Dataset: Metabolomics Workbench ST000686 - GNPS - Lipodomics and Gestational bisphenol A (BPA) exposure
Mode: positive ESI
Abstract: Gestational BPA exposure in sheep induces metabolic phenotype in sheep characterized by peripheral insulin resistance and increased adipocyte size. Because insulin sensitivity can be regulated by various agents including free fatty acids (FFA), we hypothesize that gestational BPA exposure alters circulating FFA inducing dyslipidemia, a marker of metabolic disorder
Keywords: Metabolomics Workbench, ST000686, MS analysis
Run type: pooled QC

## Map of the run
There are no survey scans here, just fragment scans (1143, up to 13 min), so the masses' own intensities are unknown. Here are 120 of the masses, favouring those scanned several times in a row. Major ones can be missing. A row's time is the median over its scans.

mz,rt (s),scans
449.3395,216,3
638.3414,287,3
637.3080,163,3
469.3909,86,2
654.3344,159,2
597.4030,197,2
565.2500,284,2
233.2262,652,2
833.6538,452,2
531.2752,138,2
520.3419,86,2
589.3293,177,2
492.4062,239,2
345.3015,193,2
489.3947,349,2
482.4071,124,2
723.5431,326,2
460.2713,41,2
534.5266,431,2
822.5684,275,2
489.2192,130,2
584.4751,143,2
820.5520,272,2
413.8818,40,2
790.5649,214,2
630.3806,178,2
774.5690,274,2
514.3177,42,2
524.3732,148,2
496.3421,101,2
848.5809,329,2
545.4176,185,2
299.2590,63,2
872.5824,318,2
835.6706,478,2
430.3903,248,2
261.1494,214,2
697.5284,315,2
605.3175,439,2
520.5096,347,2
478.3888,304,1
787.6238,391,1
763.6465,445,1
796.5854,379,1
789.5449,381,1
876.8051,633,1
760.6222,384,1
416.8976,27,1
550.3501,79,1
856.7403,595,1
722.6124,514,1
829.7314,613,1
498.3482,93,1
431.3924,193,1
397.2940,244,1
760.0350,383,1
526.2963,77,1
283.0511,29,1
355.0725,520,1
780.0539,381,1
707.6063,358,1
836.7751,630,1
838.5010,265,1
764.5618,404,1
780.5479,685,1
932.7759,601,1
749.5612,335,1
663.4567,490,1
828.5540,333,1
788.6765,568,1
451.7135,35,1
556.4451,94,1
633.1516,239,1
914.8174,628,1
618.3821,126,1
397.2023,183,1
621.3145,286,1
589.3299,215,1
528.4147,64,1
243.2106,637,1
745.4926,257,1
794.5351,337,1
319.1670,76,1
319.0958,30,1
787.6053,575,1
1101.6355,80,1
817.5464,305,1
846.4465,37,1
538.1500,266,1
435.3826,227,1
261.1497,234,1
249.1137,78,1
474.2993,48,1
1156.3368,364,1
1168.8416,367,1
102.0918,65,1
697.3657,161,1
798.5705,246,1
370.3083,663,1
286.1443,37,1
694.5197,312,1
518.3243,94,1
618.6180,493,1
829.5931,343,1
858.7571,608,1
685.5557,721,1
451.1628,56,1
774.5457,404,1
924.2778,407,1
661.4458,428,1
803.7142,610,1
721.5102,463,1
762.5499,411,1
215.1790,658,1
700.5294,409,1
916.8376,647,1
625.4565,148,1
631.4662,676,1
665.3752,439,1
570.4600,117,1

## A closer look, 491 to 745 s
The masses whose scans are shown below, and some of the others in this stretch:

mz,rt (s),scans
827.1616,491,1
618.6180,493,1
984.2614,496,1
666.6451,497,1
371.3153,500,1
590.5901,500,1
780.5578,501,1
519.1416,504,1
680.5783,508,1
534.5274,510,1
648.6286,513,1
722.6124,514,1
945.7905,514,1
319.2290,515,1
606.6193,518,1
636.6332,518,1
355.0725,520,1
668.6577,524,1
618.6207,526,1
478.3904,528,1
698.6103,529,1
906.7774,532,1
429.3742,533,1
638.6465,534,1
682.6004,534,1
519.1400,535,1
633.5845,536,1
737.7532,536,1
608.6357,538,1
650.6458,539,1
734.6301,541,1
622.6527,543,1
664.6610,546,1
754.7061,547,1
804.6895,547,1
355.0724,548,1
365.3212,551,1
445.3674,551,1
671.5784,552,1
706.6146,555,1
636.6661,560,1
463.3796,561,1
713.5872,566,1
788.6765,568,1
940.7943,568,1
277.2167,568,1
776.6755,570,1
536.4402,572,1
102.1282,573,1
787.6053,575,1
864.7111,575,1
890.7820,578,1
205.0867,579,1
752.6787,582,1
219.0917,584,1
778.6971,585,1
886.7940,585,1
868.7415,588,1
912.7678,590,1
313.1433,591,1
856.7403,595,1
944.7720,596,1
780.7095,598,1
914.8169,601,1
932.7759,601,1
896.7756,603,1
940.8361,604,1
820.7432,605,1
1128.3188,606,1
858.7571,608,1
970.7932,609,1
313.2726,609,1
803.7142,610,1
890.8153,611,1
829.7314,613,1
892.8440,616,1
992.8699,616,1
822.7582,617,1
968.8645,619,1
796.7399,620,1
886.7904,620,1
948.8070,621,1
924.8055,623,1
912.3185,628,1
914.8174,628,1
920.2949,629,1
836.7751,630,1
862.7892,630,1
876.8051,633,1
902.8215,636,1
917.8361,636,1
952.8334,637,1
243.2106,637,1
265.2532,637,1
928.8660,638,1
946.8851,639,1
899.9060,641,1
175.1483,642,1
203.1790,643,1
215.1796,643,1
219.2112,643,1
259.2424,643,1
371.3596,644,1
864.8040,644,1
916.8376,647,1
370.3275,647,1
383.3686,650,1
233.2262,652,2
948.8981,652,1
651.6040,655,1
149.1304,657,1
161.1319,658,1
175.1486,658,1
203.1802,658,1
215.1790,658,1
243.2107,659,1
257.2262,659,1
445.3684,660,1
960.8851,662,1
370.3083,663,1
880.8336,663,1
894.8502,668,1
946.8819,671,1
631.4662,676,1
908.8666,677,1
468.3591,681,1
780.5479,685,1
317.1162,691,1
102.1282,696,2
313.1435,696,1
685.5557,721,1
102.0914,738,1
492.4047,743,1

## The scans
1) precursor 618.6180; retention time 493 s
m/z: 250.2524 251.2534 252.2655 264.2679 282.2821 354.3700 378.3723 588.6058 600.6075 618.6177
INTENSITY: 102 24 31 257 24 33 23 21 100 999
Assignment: Composition C41H80NO2+; not identified further. (p = 1.00). Likely class: Sphingolipids.
Peak formulas, by exact mass: 618.6177 C41H80NO2+ precursor; 600.6075 C41H78NO+; 588.6058 C40H78NO+; 378.3723 C25H48NO+; 264.2679 C18H34N+; 250.2524 C17H32N+

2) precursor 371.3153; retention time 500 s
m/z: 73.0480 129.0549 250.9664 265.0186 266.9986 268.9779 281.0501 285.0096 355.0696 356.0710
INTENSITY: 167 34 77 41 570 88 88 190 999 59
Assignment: Best ion formula, uncertain: C22H43O4+. This spectrum alone may not be enough to confirm it. Some main peaks are unassigned, so the spectrum may be mixed.

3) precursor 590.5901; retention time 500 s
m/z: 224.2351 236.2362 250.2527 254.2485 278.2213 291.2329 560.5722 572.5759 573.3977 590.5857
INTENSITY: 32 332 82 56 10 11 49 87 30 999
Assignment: Composition C39H76NO2+; not identified further. (p = 0.98).
Peak formulas, by exact mass: 590.5857 C39H76NO2+ precursor; 572.5759 C39H74NO+; 254.2485 C16H32NO+; 250.2527 C17H32N+; 236.2362 C16H30N+

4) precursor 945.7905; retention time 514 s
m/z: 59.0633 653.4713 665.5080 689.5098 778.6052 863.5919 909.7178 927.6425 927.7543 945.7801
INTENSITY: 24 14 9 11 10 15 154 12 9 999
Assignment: Best ion formula, uncertain: C57H105N2O8+. This ion alone may not settle the call.

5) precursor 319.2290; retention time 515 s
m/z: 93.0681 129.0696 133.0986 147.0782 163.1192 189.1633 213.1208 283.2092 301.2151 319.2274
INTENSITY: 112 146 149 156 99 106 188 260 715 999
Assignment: Ion C20H31O3+, likely [M+H]+ of C20H30O3; structure open.

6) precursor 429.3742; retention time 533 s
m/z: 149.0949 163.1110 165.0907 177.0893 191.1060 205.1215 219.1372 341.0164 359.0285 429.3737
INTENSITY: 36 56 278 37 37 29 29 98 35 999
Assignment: Ion C29H49O2+, likely [M+H]+ of C29H48O2; structure open. (p = 0.82).
Peak formulas, by exact mass: 429.3737 C29H49O2+ precursor; 219.1372 C14H19O2+; 205.1215 C13H17O2+; 191.1060 C12H15O2+; 165.0907 C10H13O2+; 163.1110 C11H15O+

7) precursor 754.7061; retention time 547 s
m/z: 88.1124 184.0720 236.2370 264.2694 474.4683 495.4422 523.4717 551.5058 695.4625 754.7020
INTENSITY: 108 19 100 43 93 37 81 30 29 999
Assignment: By mass alone: 88.1124 C5H14N+. Ranked ion formulas (unconfirmed): C50H92NO3+ 0.19. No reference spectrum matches.

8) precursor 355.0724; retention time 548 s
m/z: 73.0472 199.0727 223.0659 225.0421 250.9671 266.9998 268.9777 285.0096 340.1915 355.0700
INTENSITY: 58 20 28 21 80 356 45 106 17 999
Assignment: Likely siloxane background ion. (p = 0.95)

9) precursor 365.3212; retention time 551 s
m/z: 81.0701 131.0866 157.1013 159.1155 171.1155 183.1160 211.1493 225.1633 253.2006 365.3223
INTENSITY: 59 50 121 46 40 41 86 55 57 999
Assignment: Best ion formula, uncertain: C27H41+. (p = 0.54).
Peak formulas, by exact mass: 365.3223 C27H41+ precursor; 225.1633 C17H21+; 211.1493 C16H19+; 183.1160 C14H15+; 157.1013 C12H13+; 131.0866 C10H11+; 81.0701 C6H9+

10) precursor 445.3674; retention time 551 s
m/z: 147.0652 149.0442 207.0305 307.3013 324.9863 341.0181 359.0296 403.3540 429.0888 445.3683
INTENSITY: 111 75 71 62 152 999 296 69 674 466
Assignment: Likely siloxane background ion. (p = 0.95)

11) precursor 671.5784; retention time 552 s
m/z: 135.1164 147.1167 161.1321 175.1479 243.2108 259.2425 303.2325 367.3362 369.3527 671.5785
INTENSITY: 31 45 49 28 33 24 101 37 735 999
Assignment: Probably CE 20:5, C47H74O2, as [M+H]+. (p = 0.75).
Peak formulas, by exact mass: 671.5785 C47H75O2+ precursor; 369.3527 C27H45+; 367.3362 C27H43+; 303.2325 C20H31O2+; 243.2108 C18H27+; 161.1321 C12H17+; 147.1167 C11H15+; 135.1164 C10H15+

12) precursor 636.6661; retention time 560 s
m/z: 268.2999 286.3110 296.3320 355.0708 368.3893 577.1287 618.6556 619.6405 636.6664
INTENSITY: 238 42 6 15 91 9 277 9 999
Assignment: Tentatively N-[(2S,3R)-3-hydroxyoctadecan-2-yl]tetracosanamide, CCCCCCCCCCCCCCCCCCCCCCCC(=O)NC(C)C(O)CCCCCCCCCCCCCCC or a related isomer (C42H85NO2, [M+H]+). (p = 0.53).
Peak formulas, by exact mass: 636.6664 C42H86NO2+ precursor; 618.6556 C42H84NO+; 368.3893 C24H50NO+; 286.3110 C18H40NO+; 268.2999 C18H38N+

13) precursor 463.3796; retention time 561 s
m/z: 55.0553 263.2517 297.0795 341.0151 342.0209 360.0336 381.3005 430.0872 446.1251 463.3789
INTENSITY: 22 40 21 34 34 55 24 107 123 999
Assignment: By mass alone: 55.0553 C4H7+. Formula: undetermined. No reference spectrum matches.

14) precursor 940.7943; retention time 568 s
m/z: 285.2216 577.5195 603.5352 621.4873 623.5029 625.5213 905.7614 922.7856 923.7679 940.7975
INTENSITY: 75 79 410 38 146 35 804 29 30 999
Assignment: Best ion formula, uncertain: C59H106NO7+.
Peak formulas, by exact mass: 940.7975 C59H106NO7+ precursor; 905.7614 C59H101O6+; 625.5213 C41H69O4+; 623.5029 C41H67O4+; 603.5352 C39H71O4+; 577.5195 C37H69O4+; 285.2216 C20H29O+

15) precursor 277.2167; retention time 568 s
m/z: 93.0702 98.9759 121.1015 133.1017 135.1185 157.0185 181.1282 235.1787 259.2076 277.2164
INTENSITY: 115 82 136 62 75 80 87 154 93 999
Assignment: Composition C18H29O2+; not identified further.

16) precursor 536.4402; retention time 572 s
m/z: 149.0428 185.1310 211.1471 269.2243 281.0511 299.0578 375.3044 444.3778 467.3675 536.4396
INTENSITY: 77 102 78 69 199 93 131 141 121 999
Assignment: Formula: undetermined. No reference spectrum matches.

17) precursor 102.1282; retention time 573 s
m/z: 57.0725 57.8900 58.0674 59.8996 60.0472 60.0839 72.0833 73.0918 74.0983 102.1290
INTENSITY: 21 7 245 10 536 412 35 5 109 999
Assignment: Best ion formula, uncertain: C6H16N+. Some main peaks are unassigned, so the spectrum may be mixed.

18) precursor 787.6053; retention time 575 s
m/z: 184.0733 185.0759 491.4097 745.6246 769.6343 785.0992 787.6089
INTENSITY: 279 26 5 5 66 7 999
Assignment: Composition C44H85NO8P+; not identified further. (p = 0.98) Likely class: Glycerophospholipids. The selected precursor is its M+1 isotope peak.

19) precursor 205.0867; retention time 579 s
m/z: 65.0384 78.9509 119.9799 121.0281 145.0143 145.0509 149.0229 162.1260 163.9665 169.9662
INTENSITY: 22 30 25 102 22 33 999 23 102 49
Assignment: [M+H-H2O]+ of C12H14O4; probably Monobutyl phthalate, CCCCOC(=O)c1ccccc1C(=O)O or a near isomer. (p = 0.82). Likely class: Benzene and substituted derivatives.
Peak formulas, by exact mass: 149.0229 C8H5O3+; 121.0281 C7H5O2+
Candidates for C12H14O4 [M+H-H2O]+, with the chance of each: Monobutyl phthalate, CCCCOC(=O)c1ccccc1C(=O)O, p=39%; something else, p=61%

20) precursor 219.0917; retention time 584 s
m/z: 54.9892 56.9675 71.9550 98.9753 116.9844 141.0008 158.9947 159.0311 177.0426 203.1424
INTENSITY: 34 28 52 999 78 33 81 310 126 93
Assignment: Likely metal adduct ion. (p = 0.71)

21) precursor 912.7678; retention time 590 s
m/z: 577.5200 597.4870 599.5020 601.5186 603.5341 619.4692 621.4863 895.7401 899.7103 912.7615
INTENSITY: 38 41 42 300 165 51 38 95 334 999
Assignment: Best ion formula, uncertain: C57H102NO7+. (p = 0.73). Likely class: Glycerolipids.
Peak formulas, by exact mass: 912.7615 C57H102NO7+ precursor; 895.7401 C57H99O7+; 603.5341 C39H71O4+; 601.5186 C39H69O4+; 599.5020 C39H67O4+; 597.4870 C39H65O4+; 577.5200 C37H69O4+

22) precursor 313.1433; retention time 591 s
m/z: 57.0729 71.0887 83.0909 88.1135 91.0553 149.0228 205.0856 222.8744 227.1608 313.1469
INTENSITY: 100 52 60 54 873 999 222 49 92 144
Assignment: [M+H]+ of C19H20O4; probably Benzyl butyl phthalate, CCCCOC(=O)c1ccccc1C(=O)OCc1ccccc1 or a near isomer. (p = 0.87). Likely class: Benzene and substituted derivatives.
Peak formulas, by exact mass: 313.1469 C19H21O4+ precursor; 205.0856 C12H13O3+; 149.0228 C8H5O3+; 91.0553 C7H7+

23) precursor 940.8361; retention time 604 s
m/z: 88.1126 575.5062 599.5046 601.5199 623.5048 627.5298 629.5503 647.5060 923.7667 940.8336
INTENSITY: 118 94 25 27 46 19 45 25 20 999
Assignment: Best ion formula, uncertain: C60H110NO6+. (p = 0.77).
Peak formulas, by exact mass: 940.8336 C60H110NO6+ precursor; 629.5503 C41H73O4+; 601.5199 C39H69O4+; 599.5046 C39H67O4+; 575.5062 C37H67O4+

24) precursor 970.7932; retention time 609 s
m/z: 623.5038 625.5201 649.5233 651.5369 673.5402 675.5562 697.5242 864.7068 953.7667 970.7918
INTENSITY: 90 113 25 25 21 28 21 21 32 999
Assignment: Best ion formula, uncertain: C63H104NO6+. (p = 0.85).
Peak formulas, by exact mass: 970.7918 C63H104NO6+ precursor; 953.7667 C63H101O6+; 864.7068 C55H94NO6+; 697.5242 C47H69O4+; 675.5562 C42H75O6+; 673.5402 C42H73O6+; 651.5369 C43H71O4+; 625.5201 C41H69O4+; 623.5038 C41H67O4+

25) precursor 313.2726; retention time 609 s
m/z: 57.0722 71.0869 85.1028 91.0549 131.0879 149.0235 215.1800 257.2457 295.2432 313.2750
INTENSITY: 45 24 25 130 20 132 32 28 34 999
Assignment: By mass alone: 91.0549 C7H7+. Formula: undetermined. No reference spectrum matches.

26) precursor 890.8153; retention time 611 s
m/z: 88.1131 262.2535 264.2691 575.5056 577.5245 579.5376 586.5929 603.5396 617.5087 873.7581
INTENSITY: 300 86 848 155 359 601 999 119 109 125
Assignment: Best ion formula, uncertain: C56H108NO6+. (p = 0.83).
Peak formulas, by exact mass: 603.5396 C39H71O4+; 586.5929 C40H76NO+; 579.5376 C37H71O4+; 575.5056 C37H67O4+; 264.2691 C18H34N+; 262.2535 C18H32N+

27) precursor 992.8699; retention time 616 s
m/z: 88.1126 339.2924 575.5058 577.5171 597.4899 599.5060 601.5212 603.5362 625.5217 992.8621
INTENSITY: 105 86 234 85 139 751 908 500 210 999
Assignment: Ion C64H114NO6+, likely [M+NH4]+ of C64H110O6; structure open. (p = 0.90). Likely class: Glycerolipids.
Peak formulas, by exact mass: 992.8621 C64H114NO6+ precursor; 625.5217 C41H69O4+; 603.5362 C39H71O4+; 601.5212 C39H69O4+; 599.5060 C39H67O4+; 597.4899 C39H65O4+; 577.5171 C37H69O4+; 575.5058 C37H67O4+

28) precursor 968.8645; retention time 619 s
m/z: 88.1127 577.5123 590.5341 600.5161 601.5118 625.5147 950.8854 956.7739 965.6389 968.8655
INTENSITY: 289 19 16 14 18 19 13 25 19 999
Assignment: Best ion formula, uncertain: C62H114NO6+. A better scan would help confirm this. (p = 0.78).
Peak formulas, by exact mass: 968.8655 C62H114NO6+ precursor; 600.5161 C35H70NO6+; 590.5341 C34H72NO6+

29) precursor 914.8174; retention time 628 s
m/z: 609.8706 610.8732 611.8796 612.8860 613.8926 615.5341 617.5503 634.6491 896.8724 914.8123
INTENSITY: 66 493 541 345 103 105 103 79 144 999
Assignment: Best ion formula, uncertain: C58H108NO6+. A better scan would help confirm this. Some main peaks are unassigned, so the spectrum may be mixed.

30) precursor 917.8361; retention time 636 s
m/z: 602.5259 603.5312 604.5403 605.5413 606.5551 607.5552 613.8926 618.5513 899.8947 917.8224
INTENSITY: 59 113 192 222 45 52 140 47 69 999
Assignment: Composition C58H110NO6+; not identified further. The selected precursor is its M+1 isotope peak. (p = 0.92)

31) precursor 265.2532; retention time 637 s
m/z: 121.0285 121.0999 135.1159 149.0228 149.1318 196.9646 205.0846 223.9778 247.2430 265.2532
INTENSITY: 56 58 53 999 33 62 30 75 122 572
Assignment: Best ion formula, uncertain: C18H33O+. Possibly formed in the source. Some main peaks are unassigned, so the spectrum may be mixed.

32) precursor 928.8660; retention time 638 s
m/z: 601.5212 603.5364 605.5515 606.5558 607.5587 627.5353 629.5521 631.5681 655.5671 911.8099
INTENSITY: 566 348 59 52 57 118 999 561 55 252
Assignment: Best ion formula, uncertain: C60H114NO5+. This ion alone may not settle the call. (p = 0.54).
Peak formulas, by exact mass: 631.5681 C41H75O4+; 629.5521 C41H73O4+; 605.5515 C39H73O4+; 603.5364 C39H71O4+; 601.5212 C39H69O4+

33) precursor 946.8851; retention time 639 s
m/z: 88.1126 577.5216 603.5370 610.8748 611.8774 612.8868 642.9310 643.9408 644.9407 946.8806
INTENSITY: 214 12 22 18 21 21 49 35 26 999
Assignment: Best ion formula, uncertain: C60H116NO6+. A better scan would help confirm this. (p = 0.87).
Peak formulas, by exact mass: 946.8806 C60H116NO6+ precursor; 603.5370 C39H71O4+; 577.5216 C37H69O4+

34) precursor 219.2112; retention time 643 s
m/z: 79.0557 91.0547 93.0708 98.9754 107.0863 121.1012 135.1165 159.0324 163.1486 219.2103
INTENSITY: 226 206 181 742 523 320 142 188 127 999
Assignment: Best ion formula, uncertain: C16H27+. (p = 0.71).
Peak formulas, by exact mass: 219.2103 C16H27+ precursor; 163.1486 C12H19+; 135.1165 C10H15+; 121.1012 C9H13+; 107.0863 C8H11+; 93.0708 C7H9+; 91.0547 C7H7+

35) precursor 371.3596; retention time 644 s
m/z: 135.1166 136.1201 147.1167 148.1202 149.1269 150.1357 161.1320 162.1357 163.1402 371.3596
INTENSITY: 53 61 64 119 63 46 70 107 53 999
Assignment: By mass alone: 161.1320 C12H17+, 147.1167 C11H15+, 135.1166 C10H15+. Formula: undetermined. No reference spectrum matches.

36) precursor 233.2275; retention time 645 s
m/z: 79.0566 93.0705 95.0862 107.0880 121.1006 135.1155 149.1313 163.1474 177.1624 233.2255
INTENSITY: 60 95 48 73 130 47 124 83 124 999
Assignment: Composition C17H29+; not identified further. A better scan would help confirm this.

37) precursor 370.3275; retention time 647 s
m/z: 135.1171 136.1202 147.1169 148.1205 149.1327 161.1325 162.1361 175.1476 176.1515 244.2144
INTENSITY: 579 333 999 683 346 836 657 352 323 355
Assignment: By mass alone: 161.1325 C12H17+, 149.1327 C11H17+, 147.1169 C11H15+, 135.1171 C10H15+. Formula: undetermined. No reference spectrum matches.

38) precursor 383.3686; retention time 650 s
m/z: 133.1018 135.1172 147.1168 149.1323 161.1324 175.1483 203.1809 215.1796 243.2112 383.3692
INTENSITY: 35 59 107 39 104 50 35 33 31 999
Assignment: Composition C28H47+; not identified further. (p = 1.00).
Peak formulas, by exact mass: 383.3692 C28H47+ precursor; 243.2112 C18H27+; 215.1796 C16H23+; 203.1809 C15H23+; 175.1483 C13H19+; 161.1324 C12H17+; 149.1323 C11H17+; 147.1168 C11H15+; 135.1172 C10H15+; 133.1018 C10H13+

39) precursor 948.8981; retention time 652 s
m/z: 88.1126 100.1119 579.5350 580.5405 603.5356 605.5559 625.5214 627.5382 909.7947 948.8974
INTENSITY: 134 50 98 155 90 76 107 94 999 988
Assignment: Best ion formula, uncertain: C60H118NO6+. This spectrum alone may not be enough to confirm it.

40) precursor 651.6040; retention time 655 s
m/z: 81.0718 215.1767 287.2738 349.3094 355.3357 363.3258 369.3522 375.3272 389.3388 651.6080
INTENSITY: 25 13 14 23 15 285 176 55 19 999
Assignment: Tentatively the lipid CE 18:1 (C45H78O2, [M+H]+). (p = 0.59).
Peak formulas, by exact mass: 651.6080 C45H79O2+ precursor; 389.3388 C26H45O2+; 375.3272 C25H43O2+; 369.3522 C27H45+; 363.3258 C24H43O2+; 355.3357 C26H43+; 349.3094 C23H41O2+; 287.2738 C21H35+

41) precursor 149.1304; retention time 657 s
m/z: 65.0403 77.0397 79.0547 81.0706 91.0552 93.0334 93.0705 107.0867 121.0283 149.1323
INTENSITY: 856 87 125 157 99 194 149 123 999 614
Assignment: Formula: undetermined. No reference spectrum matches.

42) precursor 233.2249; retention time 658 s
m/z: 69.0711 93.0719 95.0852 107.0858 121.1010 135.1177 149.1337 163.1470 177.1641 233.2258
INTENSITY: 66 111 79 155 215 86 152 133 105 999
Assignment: By mass alone: 121.1010 C9H13+, 107.0858 C8H11+, 95.0852 C7H11+. Formula: undetermined. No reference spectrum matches.

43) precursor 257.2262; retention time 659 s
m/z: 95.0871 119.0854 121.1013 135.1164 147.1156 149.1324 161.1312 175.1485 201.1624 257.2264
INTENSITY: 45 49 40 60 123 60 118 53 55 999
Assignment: Composition C19H29+; not identified further.

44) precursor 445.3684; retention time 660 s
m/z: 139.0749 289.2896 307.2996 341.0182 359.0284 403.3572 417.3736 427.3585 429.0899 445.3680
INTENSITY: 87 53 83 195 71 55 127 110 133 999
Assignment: Likely siloxane background ion. (p = 0.95)

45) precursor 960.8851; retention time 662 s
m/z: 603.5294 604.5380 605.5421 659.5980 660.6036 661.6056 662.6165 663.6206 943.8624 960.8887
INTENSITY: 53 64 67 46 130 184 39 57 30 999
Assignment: Best ion formula, uncertain: C61H116NO6+. The selected precursor is its M+2 isotope peak. (p = 0.69)

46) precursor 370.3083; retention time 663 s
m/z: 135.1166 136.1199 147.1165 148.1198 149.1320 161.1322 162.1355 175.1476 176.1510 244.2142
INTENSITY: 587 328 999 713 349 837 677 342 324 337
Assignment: By mass alone: 161.1322 C12H17+, 149.1320 C11H17+, 147.1165 C11H15+, 135.1166 C10H15+. Ranked ion formulas (unconfirmed): C20H40N3O3+ 0.38. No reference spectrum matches.

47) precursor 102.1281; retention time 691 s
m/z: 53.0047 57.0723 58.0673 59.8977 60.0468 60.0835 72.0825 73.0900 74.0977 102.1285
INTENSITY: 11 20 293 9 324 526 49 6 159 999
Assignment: Best ion formula, uncertain: C6H16N+.

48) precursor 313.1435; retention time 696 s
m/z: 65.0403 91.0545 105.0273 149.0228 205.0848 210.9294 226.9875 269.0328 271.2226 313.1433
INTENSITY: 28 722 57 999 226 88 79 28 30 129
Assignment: Ranked ion formulas (unconfirmed): C19H21O4+ 0.62. Top candidate: [M+H]+ of C19H20O4. If C19H21O4+: fragment formulas: 205.0848 C12H13O3+, 149.0228 C8H5O3+, 91.0545 C7H7+. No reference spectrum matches.

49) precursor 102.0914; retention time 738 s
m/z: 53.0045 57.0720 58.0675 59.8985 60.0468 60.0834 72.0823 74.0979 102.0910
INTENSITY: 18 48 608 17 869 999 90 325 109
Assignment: Best ion formula, uncertain: C5H12NO+. Some main peaks are unassigned, so the spectrum may be mixed.

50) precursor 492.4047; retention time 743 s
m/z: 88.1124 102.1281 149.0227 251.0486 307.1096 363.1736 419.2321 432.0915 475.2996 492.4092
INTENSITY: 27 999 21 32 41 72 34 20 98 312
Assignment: By mass alone: 102.1281 C6H16N+. Ranked ion formulas (unconfirmed): C30H54NO4+ 0.37. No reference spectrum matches.

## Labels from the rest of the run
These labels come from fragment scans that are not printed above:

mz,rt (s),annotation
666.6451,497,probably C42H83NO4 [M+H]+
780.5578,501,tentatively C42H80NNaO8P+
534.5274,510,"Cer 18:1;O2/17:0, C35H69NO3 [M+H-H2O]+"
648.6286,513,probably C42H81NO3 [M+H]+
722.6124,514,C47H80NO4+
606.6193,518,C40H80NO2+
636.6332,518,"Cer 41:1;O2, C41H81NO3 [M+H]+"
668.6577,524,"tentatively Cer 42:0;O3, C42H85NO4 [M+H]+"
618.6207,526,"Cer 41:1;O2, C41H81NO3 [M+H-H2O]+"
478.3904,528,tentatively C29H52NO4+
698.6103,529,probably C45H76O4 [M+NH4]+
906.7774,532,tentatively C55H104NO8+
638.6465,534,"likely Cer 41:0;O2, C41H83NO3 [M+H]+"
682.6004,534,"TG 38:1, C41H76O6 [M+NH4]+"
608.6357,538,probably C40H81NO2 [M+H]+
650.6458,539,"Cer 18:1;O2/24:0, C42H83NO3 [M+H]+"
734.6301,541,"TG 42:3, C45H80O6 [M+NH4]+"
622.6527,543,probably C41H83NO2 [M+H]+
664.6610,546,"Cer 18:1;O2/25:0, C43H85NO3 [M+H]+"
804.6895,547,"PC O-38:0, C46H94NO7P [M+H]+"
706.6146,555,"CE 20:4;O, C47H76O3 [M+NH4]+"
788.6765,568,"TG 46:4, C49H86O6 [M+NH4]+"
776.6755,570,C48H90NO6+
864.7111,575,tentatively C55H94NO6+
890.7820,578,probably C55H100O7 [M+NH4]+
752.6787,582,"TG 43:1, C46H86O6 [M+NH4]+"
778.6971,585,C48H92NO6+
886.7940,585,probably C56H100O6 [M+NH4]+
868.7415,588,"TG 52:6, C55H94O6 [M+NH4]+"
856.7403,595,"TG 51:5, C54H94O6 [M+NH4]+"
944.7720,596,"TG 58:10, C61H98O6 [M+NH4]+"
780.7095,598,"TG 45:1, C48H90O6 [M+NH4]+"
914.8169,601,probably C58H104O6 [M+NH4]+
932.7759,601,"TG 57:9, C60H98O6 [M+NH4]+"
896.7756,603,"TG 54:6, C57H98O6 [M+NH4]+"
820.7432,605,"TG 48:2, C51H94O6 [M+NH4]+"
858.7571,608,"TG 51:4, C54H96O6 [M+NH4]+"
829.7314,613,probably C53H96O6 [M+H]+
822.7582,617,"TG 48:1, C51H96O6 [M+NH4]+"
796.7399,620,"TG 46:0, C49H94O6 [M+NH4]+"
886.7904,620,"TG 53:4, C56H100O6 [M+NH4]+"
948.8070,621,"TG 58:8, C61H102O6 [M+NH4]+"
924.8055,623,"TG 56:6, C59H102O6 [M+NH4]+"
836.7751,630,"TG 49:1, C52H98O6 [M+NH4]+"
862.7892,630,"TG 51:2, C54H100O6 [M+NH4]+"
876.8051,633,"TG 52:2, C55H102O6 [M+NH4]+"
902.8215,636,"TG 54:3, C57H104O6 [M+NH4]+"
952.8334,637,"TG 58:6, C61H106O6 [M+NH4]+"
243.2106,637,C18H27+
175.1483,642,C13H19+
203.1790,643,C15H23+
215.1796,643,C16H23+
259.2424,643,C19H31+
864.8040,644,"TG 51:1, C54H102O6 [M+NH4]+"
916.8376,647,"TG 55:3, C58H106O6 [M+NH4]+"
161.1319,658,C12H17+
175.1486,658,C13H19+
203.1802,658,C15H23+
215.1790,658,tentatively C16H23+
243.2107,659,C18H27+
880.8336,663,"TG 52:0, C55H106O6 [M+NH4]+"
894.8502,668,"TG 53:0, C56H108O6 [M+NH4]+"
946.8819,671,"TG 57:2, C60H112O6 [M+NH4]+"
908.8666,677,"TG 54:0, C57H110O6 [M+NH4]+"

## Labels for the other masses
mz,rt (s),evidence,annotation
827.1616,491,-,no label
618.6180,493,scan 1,C41H80NO2+
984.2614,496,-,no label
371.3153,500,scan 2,tentatively C22H43O4+ (the spectrum may be mixed)
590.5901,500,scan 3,C39H76NO2+
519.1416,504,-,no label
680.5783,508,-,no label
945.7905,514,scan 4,tentatively C57H105N2O8+
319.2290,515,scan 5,probably C20H30O3 [M+H]+
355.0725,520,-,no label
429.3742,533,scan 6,probably C29H48O2 [M+H]+
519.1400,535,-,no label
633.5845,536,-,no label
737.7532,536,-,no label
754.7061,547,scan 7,no label
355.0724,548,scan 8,probably a siloxane background ion
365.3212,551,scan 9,tentatively C27H41+
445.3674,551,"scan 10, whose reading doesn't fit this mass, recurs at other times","no label (perhaps background, or a peak's tail)"
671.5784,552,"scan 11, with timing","likely CE 20:5, C47H74O2 [M+H]+, though it may just be [M+H-H2O]+ of the molecule that gives 706.6146 (CE 20:4;O)"
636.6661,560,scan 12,"tentatively N-[(2S,3R)-3-hydroxyoctadecan-2-yl]tetracosanamide or an isomer, C42H85NO2 [M+H]+"
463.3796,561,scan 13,no label
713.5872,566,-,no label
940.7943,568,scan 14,tentatively C59H106NO7+
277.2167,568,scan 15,probably C18H29O2+
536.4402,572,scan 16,no label
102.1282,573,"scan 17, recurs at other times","tentatively C6H16N+ (the spectrum may be mixed) (perhaps background, or a peak's tail)"
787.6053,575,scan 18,perhaps an isotope peak of C44H85NO8P+
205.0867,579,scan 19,"likely Monobutyl phthalate or an isomer, C12H14O4 [M+H-H2O]+, usually a lab contaminant"
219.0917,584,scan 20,probably a metal adduct ion
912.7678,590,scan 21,tentatively C57H102NO7+
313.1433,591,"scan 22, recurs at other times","likely Benzyl butyl phthalate or an isomer, C19H20O4 [M+H]+, usually a lab contaminant (perhaps background, or a peak's tail)"
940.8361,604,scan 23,tentatively C60H110NO6+
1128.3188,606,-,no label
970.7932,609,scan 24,tentatively C63H104NO6+
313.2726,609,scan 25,no label
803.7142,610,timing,probably [M+H]+ of the molecule that gives 820.7432 (TG 48:2)
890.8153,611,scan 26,tentatively C56H108NO6+
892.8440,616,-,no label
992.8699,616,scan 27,probably C64H110O6 [M+NH4]+
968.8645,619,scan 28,tentatively C62H114NO6+
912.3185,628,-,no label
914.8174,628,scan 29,tentatively C58H108NO6+ (the spectrum may be mixed)
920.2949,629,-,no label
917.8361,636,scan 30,perhaps an isotope peak of C58H110NO6+
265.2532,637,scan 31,tentatively C18H33O+ (the spectrum may be mixed)
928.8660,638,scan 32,tentatively C60H114NO5+
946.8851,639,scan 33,tentatively C60H116NO6+
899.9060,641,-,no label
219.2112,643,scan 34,tentatively C16H27+
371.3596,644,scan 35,no label
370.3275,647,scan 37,no label
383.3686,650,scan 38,C28H47+
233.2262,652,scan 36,probably C17H29+
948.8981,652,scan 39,tentatively C60H118NO6+
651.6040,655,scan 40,"tentatively CE 18:1, C45H78O2 [M+H]+"
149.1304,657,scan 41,no label
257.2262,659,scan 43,probably C19H29+
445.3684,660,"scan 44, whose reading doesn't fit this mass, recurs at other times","no label (perhaps background, or a peak's tail)"
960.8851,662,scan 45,perhaps an isotope peak of C61H116NO6+
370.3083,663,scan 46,no label
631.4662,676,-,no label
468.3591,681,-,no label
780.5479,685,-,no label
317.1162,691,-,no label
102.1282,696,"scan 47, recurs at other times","tentatively C6H16N+ (perhaps background, or a peak's tail)"
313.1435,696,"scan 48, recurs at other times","no label (perhaps background, or a peak's tail)"
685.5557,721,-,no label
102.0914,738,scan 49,tentatively C5H12NO+ (the spectrum may be mixed)
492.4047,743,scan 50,no label

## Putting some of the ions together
- At 605 s, 2 masses probably come from one molecule, TG 48:2 (C51H94O6): 820.7432 [M+NH4]+ and 803.7142 [M+H]+.